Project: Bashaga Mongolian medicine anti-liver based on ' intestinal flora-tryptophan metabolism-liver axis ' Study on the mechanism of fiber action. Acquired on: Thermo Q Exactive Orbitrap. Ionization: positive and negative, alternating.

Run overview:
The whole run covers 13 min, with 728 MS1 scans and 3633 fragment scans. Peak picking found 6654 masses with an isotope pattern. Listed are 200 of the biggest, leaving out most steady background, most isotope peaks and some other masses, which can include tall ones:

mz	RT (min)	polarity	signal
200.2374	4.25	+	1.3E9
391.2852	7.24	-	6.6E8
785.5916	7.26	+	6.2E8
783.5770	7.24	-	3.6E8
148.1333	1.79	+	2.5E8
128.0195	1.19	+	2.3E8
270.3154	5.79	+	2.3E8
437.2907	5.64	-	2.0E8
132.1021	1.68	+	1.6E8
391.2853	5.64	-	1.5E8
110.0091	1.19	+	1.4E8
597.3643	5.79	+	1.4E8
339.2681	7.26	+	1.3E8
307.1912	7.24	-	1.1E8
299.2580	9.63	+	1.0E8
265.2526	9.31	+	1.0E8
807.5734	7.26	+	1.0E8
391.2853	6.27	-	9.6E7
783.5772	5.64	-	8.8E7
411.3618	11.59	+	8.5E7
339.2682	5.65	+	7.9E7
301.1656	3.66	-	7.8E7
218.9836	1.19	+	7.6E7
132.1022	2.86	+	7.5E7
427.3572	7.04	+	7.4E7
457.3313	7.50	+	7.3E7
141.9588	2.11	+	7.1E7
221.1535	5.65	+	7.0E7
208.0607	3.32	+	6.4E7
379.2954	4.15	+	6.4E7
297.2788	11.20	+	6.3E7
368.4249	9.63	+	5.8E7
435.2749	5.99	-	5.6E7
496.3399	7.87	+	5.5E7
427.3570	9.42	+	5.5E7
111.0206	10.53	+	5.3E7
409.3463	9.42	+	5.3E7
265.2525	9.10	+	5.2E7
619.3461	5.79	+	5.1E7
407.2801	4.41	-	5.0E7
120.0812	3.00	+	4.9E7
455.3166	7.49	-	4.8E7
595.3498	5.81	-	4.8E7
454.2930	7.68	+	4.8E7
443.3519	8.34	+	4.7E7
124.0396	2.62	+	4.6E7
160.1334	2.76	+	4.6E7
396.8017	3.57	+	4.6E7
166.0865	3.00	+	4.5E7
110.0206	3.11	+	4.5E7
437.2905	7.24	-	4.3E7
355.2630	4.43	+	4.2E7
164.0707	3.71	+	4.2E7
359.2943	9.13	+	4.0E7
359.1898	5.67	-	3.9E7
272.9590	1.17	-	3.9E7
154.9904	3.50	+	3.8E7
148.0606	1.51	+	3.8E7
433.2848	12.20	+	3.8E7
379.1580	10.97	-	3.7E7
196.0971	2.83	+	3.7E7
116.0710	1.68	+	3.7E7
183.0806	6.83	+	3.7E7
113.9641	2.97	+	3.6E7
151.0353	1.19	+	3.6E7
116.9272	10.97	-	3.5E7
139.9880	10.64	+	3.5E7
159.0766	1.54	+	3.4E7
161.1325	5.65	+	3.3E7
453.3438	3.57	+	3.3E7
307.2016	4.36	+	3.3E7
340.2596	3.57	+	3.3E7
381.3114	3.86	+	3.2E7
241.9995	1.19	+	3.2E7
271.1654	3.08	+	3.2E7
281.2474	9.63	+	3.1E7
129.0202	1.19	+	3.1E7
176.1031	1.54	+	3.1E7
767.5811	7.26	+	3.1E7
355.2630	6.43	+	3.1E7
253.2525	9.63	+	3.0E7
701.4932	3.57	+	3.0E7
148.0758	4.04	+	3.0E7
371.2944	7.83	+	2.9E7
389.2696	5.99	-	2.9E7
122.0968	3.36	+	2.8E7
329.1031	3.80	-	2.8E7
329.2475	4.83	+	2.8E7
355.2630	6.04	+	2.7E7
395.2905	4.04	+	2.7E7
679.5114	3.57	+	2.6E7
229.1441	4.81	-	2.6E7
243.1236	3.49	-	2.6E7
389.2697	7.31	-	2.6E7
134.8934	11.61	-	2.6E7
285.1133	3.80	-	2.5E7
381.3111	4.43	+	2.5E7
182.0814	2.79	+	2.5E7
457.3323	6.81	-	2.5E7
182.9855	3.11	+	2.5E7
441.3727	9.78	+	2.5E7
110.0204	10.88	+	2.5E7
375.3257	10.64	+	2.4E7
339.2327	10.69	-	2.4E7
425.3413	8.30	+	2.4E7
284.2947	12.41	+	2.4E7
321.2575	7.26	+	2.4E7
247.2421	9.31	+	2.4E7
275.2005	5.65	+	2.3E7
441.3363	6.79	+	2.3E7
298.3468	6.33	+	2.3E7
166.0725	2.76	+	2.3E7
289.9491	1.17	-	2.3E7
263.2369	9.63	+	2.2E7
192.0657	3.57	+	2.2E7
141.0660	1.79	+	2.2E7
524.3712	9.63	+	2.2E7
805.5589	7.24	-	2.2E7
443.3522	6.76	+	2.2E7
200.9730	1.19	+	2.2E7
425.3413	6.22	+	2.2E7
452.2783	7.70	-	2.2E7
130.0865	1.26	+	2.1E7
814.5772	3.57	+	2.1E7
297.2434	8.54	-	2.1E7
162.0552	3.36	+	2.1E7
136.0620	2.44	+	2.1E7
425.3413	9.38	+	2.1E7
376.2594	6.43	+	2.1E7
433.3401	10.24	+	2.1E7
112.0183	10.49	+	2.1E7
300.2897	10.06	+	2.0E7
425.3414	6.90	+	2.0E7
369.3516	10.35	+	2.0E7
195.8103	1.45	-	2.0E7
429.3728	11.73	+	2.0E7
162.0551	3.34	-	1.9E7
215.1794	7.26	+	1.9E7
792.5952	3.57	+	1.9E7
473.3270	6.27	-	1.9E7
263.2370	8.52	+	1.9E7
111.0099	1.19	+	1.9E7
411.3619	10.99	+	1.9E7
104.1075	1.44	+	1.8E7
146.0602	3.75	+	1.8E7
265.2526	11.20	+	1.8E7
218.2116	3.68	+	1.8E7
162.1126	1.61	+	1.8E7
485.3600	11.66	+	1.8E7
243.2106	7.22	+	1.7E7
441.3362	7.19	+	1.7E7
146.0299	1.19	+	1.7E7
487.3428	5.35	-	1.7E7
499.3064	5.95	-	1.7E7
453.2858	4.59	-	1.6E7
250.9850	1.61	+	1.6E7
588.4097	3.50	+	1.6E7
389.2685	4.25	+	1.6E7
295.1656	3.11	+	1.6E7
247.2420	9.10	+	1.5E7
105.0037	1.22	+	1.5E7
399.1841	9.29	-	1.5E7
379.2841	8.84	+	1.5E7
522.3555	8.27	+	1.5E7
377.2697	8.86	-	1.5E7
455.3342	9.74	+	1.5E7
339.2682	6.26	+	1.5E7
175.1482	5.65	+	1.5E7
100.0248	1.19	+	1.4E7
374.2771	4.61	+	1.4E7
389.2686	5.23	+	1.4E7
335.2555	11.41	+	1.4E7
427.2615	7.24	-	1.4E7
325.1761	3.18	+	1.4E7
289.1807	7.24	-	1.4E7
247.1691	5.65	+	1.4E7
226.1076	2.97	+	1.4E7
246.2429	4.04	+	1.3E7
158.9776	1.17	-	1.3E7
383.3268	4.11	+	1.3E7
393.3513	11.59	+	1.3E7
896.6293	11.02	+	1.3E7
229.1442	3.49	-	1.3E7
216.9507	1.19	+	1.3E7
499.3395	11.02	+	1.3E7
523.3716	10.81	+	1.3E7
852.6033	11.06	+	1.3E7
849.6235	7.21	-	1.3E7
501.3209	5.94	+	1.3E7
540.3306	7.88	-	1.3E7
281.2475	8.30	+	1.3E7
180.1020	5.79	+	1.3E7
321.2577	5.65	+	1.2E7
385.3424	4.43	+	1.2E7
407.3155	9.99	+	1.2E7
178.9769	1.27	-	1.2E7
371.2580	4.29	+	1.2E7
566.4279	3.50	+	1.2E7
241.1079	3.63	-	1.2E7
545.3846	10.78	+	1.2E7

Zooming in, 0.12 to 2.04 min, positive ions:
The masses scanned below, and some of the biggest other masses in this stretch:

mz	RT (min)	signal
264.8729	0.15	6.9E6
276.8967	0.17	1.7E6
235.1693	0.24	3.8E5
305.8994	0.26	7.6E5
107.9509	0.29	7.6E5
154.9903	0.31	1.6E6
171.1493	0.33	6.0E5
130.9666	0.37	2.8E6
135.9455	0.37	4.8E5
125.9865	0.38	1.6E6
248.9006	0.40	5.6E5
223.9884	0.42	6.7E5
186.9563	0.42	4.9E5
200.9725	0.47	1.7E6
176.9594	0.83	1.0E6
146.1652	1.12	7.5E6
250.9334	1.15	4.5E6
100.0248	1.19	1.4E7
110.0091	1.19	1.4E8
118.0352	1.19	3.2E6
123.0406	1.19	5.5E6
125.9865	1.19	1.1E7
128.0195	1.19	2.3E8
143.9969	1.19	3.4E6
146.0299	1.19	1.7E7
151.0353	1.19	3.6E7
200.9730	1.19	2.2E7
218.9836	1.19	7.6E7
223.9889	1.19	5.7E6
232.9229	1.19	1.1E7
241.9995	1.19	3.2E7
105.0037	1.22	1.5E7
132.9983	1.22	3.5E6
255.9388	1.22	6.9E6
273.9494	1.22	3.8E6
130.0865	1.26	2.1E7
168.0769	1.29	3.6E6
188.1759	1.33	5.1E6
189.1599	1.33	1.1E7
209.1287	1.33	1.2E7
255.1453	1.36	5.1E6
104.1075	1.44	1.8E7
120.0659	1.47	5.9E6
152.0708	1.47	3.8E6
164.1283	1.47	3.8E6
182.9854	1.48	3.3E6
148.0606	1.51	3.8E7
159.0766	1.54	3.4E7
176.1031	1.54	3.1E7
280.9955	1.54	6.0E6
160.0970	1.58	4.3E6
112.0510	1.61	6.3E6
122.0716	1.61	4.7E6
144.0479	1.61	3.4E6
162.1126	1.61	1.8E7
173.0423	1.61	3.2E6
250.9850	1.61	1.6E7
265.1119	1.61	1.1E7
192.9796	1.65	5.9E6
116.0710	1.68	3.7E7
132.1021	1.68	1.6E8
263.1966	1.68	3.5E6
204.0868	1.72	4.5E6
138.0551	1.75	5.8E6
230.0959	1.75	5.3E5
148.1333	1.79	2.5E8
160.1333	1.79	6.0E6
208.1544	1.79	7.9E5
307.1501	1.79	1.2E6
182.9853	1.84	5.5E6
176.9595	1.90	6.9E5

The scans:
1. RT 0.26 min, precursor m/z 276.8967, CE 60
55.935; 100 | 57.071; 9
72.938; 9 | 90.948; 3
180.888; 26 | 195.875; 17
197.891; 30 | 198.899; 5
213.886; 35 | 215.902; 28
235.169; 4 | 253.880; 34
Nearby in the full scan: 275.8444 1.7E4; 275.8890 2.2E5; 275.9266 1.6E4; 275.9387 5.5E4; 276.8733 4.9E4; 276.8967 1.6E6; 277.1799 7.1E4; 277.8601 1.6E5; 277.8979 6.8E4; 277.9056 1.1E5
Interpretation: Reads as inorganic or metal-containing ion. Confidence 0.80.

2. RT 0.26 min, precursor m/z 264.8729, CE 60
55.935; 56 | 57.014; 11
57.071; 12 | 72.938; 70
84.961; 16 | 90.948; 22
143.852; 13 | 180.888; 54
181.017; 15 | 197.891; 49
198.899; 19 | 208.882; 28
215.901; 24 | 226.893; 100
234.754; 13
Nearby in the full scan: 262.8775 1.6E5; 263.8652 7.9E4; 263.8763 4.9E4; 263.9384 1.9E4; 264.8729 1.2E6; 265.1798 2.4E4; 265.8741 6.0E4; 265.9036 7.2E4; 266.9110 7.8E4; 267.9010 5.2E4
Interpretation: Reads as inorganic or metal-containing ion. Confidence 0.80.

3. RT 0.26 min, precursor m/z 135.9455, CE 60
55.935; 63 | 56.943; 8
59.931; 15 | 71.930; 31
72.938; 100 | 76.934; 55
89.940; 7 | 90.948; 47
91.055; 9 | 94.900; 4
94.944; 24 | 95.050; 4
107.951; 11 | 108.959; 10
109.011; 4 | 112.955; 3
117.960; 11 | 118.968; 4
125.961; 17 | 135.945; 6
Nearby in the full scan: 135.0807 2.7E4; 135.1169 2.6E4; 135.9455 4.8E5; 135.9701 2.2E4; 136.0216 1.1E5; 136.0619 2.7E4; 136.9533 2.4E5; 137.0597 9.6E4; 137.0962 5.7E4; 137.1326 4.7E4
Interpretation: Reads as inorganic or metal-containing ion. Confidence 0.80.

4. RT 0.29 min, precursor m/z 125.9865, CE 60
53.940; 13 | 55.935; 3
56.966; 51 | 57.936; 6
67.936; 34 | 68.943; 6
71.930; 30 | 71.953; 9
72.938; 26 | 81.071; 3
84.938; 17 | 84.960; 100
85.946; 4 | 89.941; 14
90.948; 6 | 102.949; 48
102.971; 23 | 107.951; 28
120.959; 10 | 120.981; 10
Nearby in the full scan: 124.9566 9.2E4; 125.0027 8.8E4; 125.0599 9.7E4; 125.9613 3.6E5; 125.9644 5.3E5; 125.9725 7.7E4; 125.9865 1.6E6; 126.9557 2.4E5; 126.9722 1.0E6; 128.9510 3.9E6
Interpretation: Reads as inorganic or metal-containing ion. Confidence 0.80.

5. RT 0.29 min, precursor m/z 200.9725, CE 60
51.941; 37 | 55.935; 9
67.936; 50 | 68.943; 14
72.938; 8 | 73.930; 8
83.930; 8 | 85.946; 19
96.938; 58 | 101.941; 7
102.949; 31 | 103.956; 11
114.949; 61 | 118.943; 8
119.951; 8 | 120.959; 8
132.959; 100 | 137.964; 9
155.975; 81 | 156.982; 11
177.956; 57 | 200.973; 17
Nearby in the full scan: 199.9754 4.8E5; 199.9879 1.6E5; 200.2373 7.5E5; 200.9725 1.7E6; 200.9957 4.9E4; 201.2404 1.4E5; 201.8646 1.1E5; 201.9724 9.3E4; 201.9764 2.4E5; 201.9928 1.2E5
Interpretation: Reads as inorganic or metal-containing ion. Confidence 0.80.

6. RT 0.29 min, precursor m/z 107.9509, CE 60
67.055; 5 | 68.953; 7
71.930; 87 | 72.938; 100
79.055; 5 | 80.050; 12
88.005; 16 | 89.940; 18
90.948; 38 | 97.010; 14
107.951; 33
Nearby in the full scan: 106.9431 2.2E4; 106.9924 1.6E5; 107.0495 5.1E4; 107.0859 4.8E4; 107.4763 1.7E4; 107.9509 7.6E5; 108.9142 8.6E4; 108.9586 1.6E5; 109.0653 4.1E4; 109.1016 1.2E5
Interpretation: Reads as inorganic or metal-containing ion. Confidence 0.80.

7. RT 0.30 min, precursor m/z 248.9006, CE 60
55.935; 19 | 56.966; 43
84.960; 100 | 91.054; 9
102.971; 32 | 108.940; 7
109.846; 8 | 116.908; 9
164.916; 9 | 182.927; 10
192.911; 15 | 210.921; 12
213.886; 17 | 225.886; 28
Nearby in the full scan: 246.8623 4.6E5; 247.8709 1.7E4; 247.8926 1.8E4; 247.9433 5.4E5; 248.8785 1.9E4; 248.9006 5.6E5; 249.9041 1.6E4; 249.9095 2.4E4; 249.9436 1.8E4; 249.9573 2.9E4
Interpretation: Reads as inorganic or metal-containing ion. Confidence 0.80.

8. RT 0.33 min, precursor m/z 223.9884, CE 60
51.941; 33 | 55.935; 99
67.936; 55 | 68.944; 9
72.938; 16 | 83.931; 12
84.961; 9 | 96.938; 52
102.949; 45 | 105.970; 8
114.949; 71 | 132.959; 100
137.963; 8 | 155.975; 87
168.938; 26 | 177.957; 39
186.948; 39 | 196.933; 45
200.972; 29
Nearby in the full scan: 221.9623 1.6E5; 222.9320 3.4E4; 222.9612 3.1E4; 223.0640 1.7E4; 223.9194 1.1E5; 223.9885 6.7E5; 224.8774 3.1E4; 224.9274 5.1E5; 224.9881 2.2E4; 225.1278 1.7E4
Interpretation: Reads as inorganic or metal-containing ion. Confidence 0.80.

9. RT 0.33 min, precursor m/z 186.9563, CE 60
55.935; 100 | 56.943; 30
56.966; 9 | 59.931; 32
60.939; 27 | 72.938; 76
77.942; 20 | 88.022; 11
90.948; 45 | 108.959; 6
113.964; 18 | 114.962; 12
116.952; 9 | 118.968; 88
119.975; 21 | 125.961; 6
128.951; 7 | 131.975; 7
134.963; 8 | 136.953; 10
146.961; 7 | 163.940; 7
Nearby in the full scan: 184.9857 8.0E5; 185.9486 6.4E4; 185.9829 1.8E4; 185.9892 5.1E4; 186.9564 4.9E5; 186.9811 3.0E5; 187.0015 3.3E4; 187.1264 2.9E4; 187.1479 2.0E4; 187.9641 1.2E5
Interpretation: Reads as inorganic or metal-containing ion. Confidence 0.80.

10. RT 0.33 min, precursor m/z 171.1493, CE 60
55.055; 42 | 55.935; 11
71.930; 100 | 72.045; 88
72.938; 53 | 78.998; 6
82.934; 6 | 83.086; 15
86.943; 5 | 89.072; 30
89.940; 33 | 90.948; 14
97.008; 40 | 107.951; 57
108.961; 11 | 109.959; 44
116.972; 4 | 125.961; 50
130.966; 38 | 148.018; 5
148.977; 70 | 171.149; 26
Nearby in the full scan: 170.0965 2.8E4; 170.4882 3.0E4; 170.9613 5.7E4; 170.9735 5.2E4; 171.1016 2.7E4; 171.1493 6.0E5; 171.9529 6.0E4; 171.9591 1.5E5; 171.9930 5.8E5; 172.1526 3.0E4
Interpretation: Ion formula probably C9H19N2O+. Much of the strong signal is not assigned to this ion.

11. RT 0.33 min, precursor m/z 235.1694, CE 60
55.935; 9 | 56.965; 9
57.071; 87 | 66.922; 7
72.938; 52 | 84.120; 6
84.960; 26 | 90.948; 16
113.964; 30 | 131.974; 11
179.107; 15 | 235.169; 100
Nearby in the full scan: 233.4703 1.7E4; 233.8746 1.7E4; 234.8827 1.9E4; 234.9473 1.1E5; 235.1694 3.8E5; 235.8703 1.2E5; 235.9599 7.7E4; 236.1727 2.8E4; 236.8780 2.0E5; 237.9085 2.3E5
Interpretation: Tentatively 3,5-Ditert-butyl-4-hydroxybenzaldehyde, CC(C)(C)c1cc(C=O)cc(C(C)(C)C)c1O (C15H22O2, [M+H]+).

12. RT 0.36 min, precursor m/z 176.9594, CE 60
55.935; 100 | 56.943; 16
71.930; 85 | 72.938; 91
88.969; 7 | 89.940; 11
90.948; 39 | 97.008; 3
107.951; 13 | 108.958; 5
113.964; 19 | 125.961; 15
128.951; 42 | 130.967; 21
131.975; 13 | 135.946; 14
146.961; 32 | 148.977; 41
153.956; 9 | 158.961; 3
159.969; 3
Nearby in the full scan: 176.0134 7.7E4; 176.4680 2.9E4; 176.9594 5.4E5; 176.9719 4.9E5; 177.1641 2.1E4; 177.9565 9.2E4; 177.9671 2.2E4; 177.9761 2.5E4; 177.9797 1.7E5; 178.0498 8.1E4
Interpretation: Reads as inorganic or metal-containing ion. Confidence 0.80. The spectrum may be mixed.

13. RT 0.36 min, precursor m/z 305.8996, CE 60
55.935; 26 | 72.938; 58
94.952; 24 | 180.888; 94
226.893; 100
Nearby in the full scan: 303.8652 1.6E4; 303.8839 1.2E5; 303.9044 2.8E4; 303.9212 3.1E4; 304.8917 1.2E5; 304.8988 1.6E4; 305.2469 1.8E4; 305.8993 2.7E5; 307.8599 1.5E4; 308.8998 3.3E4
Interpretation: Reads as inorganic or metal-containing ion. Confidence 0.80.

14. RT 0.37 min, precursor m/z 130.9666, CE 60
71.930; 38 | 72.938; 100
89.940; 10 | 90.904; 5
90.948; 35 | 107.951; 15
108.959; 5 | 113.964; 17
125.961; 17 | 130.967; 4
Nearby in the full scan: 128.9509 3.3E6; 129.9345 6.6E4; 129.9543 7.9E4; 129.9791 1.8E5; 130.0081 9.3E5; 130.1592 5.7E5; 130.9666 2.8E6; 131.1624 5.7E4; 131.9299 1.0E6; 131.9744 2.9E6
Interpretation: Reads as inorganic or metal-containing ion. Confidence 0.80.

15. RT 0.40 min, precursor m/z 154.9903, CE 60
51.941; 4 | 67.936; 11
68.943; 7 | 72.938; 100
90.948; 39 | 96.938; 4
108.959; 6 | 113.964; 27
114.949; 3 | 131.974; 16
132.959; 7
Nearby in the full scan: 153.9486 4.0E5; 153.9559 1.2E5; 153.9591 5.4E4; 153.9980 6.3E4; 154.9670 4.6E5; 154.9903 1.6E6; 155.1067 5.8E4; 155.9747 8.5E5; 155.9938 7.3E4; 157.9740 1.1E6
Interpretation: Reads as inorganic or metal-containing ion. Confidence 0.80.

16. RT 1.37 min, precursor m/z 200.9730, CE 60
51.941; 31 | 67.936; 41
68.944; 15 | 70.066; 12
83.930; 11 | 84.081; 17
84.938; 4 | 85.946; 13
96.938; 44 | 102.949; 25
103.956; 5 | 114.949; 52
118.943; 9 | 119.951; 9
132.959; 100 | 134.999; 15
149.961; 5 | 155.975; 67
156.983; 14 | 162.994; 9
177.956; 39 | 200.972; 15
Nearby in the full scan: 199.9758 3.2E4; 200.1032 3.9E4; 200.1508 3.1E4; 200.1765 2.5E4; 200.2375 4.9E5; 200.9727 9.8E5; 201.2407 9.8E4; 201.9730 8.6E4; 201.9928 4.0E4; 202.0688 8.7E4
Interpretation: Reads as inorganic or metal-containing ion. Confidence 0.80.

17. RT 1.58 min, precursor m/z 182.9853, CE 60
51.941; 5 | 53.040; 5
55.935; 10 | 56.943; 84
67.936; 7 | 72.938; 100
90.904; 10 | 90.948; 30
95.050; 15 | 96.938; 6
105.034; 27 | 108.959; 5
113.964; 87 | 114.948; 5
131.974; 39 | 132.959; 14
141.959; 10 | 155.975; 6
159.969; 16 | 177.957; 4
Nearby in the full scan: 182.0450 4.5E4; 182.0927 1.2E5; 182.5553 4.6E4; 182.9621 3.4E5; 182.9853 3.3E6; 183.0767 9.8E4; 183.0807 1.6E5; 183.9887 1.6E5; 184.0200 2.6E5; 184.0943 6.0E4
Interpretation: Reads as inorganic or metal-containing ion. Confidence 0.80.

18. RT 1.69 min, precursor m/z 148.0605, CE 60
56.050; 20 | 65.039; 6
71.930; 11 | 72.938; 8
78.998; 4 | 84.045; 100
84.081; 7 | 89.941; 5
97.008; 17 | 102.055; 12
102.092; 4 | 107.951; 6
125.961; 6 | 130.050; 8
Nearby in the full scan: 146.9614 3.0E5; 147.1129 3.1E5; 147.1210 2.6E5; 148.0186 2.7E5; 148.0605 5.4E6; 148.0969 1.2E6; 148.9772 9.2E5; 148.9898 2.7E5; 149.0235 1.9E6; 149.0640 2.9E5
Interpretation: Likely glutamic acid, NC(CCC(=O)O)C(=O)O (C5H9NO4, [M+H]+). Confidence 0.88. Class: Carboxylic acids and derivatives.
Chance of each structure for C5H9NO4 [M+H]+:
- glutamic acid, NC(CCC(=O)O)C(=O)O: 0.88
- not listed: 0.12
Fragment ions:
- 56.050 C3H6N+ (loss of C2H4O4)
- 84.045 C4H6NO+ (loss of CH2O2 + H2O)
- 102.055 C4H8NO2+ (loss of CH2O2)
- 130.050 C5H8NO3+ (loss of H2O)

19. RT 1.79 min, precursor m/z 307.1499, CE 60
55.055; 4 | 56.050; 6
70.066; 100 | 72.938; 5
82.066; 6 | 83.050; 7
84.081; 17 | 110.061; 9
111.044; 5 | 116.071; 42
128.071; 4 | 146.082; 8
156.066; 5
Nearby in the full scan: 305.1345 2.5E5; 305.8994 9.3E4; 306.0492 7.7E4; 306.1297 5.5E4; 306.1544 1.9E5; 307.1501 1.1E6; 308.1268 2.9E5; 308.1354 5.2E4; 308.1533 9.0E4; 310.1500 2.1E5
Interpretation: C12H23N2O7+; most likely C12H22N2O7 as [M+H]+. No structure assigned. Confidence 0.93. Class: Carboxylic acids and derivatives.
Fragment ions:
- 56.050 C3H6N+
- 70.066 C4H8N+
- 82.066 C5H8N+
- 83.050 C5H7O+
- 84.081 C5H10N+
- 110.061 C6H8NO+
- 111.044 C6H7O2+
- 116.071 C5H10NO2+
- 128.071 C6H10NO2+
- 146.082 C6H12NO3+
- 156.066 C7H10NO3+

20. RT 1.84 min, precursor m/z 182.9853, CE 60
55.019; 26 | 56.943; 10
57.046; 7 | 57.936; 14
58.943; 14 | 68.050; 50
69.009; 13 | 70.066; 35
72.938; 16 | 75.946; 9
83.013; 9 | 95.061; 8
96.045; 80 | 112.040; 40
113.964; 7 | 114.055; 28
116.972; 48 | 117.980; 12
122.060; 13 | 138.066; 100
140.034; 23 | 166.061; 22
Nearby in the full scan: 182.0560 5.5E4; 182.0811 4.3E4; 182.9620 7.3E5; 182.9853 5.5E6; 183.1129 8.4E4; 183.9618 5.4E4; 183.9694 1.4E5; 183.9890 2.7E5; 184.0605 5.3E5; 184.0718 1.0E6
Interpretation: Reads as inorganic or metal-containing ion. This scan alone may not settle the call. Confidence 0.78.

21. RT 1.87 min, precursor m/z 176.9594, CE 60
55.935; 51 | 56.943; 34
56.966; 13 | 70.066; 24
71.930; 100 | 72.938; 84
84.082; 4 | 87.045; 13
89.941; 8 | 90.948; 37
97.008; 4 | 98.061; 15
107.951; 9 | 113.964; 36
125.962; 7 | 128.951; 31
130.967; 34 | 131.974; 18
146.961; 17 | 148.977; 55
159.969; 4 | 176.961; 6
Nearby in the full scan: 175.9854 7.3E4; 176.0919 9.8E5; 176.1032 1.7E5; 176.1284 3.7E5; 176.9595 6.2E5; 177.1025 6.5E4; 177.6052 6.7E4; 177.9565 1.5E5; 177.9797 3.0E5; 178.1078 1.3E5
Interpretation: Reads as inorganic or metal-containing ion. Confidence 0.80.

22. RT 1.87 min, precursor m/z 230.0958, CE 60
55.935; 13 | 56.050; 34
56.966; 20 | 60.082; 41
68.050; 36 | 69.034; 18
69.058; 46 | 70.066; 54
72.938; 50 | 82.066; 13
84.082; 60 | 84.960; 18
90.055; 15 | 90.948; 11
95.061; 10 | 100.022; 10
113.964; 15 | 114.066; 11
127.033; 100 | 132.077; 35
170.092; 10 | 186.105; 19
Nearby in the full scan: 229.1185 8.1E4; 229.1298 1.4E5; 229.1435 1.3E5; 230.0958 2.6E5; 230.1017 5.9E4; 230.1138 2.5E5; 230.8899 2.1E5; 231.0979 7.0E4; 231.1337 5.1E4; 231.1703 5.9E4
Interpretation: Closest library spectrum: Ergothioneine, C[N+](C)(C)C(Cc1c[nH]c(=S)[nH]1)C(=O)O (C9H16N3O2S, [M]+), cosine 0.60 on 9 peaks; too weak to name it. Small ions: 114.066 C4H8N3O+, 95.061 C5H7N2+, 90.055 C3H8NO2+, 84.082 C5H10N+, 70.066 C4H8N+, 69.034 C4H5O+, 68.050 C4H6N+. Often a marker: 84.082 (lysine or pipecolate immonium), 70.066 (proline immonium); isomers are possible. The spectrum may be mixed.

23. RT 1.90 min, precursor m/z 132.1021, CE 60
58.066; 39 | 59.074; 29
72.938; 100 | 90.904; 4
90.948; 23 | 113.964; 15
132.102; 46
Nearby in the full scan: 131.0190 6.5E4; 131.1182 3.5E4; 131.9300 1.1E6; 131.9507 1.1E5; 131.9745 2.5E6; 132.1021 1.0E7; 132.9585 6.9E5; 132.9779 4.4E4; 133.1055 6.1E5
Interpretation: C6H14NO2+; most likely C6H13NO2 as [M+H]+. No structure assigned. Much of the strong signal is not assigned to this ion.

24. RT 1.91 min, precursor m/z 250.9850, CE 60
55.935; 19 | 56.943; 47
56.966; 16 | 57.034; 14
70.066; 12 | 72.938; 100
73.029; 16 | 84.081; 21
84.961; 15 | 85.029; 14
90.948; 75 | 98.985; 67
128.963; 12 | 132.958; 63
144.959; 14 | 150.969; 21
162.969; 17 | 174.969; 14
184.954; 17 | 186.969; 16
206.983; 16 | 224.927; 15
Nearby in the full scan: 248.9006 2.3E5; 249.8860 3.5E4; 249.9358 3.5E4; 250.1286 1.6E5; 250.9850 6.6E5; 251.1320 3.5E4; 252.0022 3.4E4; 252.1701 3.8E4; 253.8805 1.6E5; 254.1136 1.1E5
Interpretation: Reads as inorganic or metal-containing ion. Confidence 0.80.

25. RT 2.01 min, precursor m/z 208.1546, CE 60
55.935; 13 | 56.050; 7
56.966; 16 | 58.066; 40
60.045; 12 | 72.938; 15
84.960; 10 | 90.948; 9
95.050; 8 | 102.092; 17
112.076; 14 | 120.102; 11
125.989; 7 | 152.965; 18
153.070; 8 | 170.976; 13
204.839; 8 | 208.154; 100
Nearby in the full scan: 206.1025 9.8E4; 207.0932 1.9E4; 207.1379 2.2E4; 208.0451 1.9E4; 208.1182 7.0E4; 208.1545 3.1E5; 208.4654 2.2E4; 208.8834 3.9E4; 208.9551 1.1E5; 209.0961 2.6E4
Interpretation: Ion formula probably C9H22NO4+. This scan alone may not settle the call.

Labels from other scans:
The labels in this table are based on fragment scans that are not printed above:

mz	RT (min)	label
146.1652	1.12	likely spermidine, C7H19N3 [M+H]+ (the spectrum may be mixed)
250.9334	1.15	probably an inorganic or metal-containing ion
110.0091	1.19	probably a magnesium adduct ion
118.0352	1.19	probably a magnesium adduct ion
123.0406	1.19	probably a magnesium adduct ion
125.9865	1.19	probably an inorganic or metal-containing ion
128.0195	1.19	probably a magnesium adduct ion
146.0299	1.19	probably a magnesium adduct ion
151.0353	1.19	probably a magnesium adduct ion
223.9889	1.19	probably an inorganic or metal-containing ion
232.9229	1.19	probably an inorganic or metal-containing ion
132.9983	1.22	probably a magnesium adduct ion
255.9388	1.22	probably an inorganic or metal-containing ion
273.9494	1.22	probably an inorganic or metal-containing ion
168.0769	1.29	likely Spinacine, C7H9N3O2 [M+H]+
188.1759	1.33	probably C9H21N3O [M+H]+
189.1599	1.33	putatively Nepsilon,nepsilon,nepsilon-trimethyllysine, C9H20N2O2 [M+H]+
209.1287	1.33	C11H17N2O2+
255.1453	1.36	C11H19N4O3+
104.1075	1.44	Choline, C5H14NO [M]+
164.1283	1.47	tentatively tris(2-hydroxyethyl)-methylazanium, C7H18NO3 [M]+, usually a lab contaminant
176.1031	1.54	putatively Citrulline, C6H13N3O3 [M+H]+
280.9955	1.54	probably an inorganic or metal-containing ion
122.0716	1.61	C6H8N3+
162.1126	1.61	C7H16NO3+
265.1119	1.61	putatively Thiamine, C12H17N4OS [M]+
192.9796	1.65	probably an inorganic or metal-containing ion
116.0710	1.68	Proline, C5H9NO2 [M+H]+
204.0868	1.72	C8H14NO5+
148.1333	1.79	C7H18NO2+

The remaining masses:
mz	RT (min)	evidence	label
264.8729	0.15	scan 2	probably an inorganic or metal-containing ion
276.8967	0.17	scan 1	probably an inorganic or metal-containing ion
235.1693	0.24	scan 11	tentatively 3,5-Ditert-butyl-4-hydroxybenzaldehyde, C15H22O2 [M+H]+, usually a lab contaminant
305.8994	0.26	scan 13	probably an inorganic or metal-containing ion
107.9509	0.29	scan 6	probably an inorganic or metal-containing ion
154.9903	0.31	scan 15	probably an inorganic or metal-containing ion
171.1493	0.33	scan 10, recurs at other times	tentatively C9H19N2O+ (the spectrum may be mixed) (perhaps background, or a peak's tail)
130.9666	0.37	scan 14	probably an inorganic or metal-containing ion
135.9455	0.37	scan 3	probably an inorganic or metal-containing ion
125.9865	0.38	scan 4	probably an inorganic or metal-containing ion
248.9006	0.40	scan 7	probably an inorganic or metal-containing ion
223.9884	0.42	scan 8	probably an inorganic or metal-containing ion
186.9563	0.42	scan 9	probably an inorganic or metal-containing ion
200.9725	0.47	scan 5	probably an inorganic or metal-containing ion
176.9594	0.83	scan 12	probably an inorganic or metal-containing ion
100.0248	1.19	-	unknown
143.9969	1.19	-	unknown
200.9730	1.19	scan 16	probably an inorganic or metal-containing ion
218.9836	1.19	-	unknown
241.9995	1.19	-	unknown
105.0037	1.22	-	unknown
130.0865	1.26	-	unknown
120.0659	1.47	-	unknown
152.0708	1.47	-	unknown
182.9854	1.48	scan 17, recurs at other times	probably an inorganic or metal-containing ion (perhaps background, or a peak's tail)
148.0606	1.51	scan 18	likely glutamic acid, C5H9NO4 [M+H]+
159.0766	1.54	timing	probably [M+H-NH3]+ of the molecule that gives 176.1031 (putatively Citrulline)
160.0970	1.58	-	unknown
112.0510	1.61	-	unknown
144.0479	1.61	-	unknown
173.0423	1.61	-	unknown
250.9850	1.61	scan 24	probably an inorganic or metal-containing ion
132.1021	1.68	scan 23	probably C6H13NO2 [M+H]+ (the spectrum may be mixed)
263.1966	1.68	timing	probably [2M+H]+ of the molecule that gives 132.1021 (C6H13NO2)
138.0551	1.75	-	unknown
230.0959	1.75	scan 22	unknown
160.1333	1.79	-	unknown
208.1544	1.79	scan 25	tentatively C9H22NO4+
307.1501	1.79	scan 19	probably C12H22N2O7 [M+H]+
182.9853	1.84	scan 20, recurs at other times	probably an inorganic or metal-containing ion (perhaps background, or a peak's tail)
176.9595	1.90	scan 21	probably an inorganic or metal-containing ion

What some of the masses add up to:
- At 1.54 min, 2 masses probably come from one molecule, putatively Citrulline (C6H13N3O3): 176.1031 [M+H]+ and 159.0766 [M+H-NH3]+.
- At 1.68 min, 2 masses probably come from one molecule, C6H13NO2: 132.1021 [M+H]+ and 263.1966 [2M+H]+.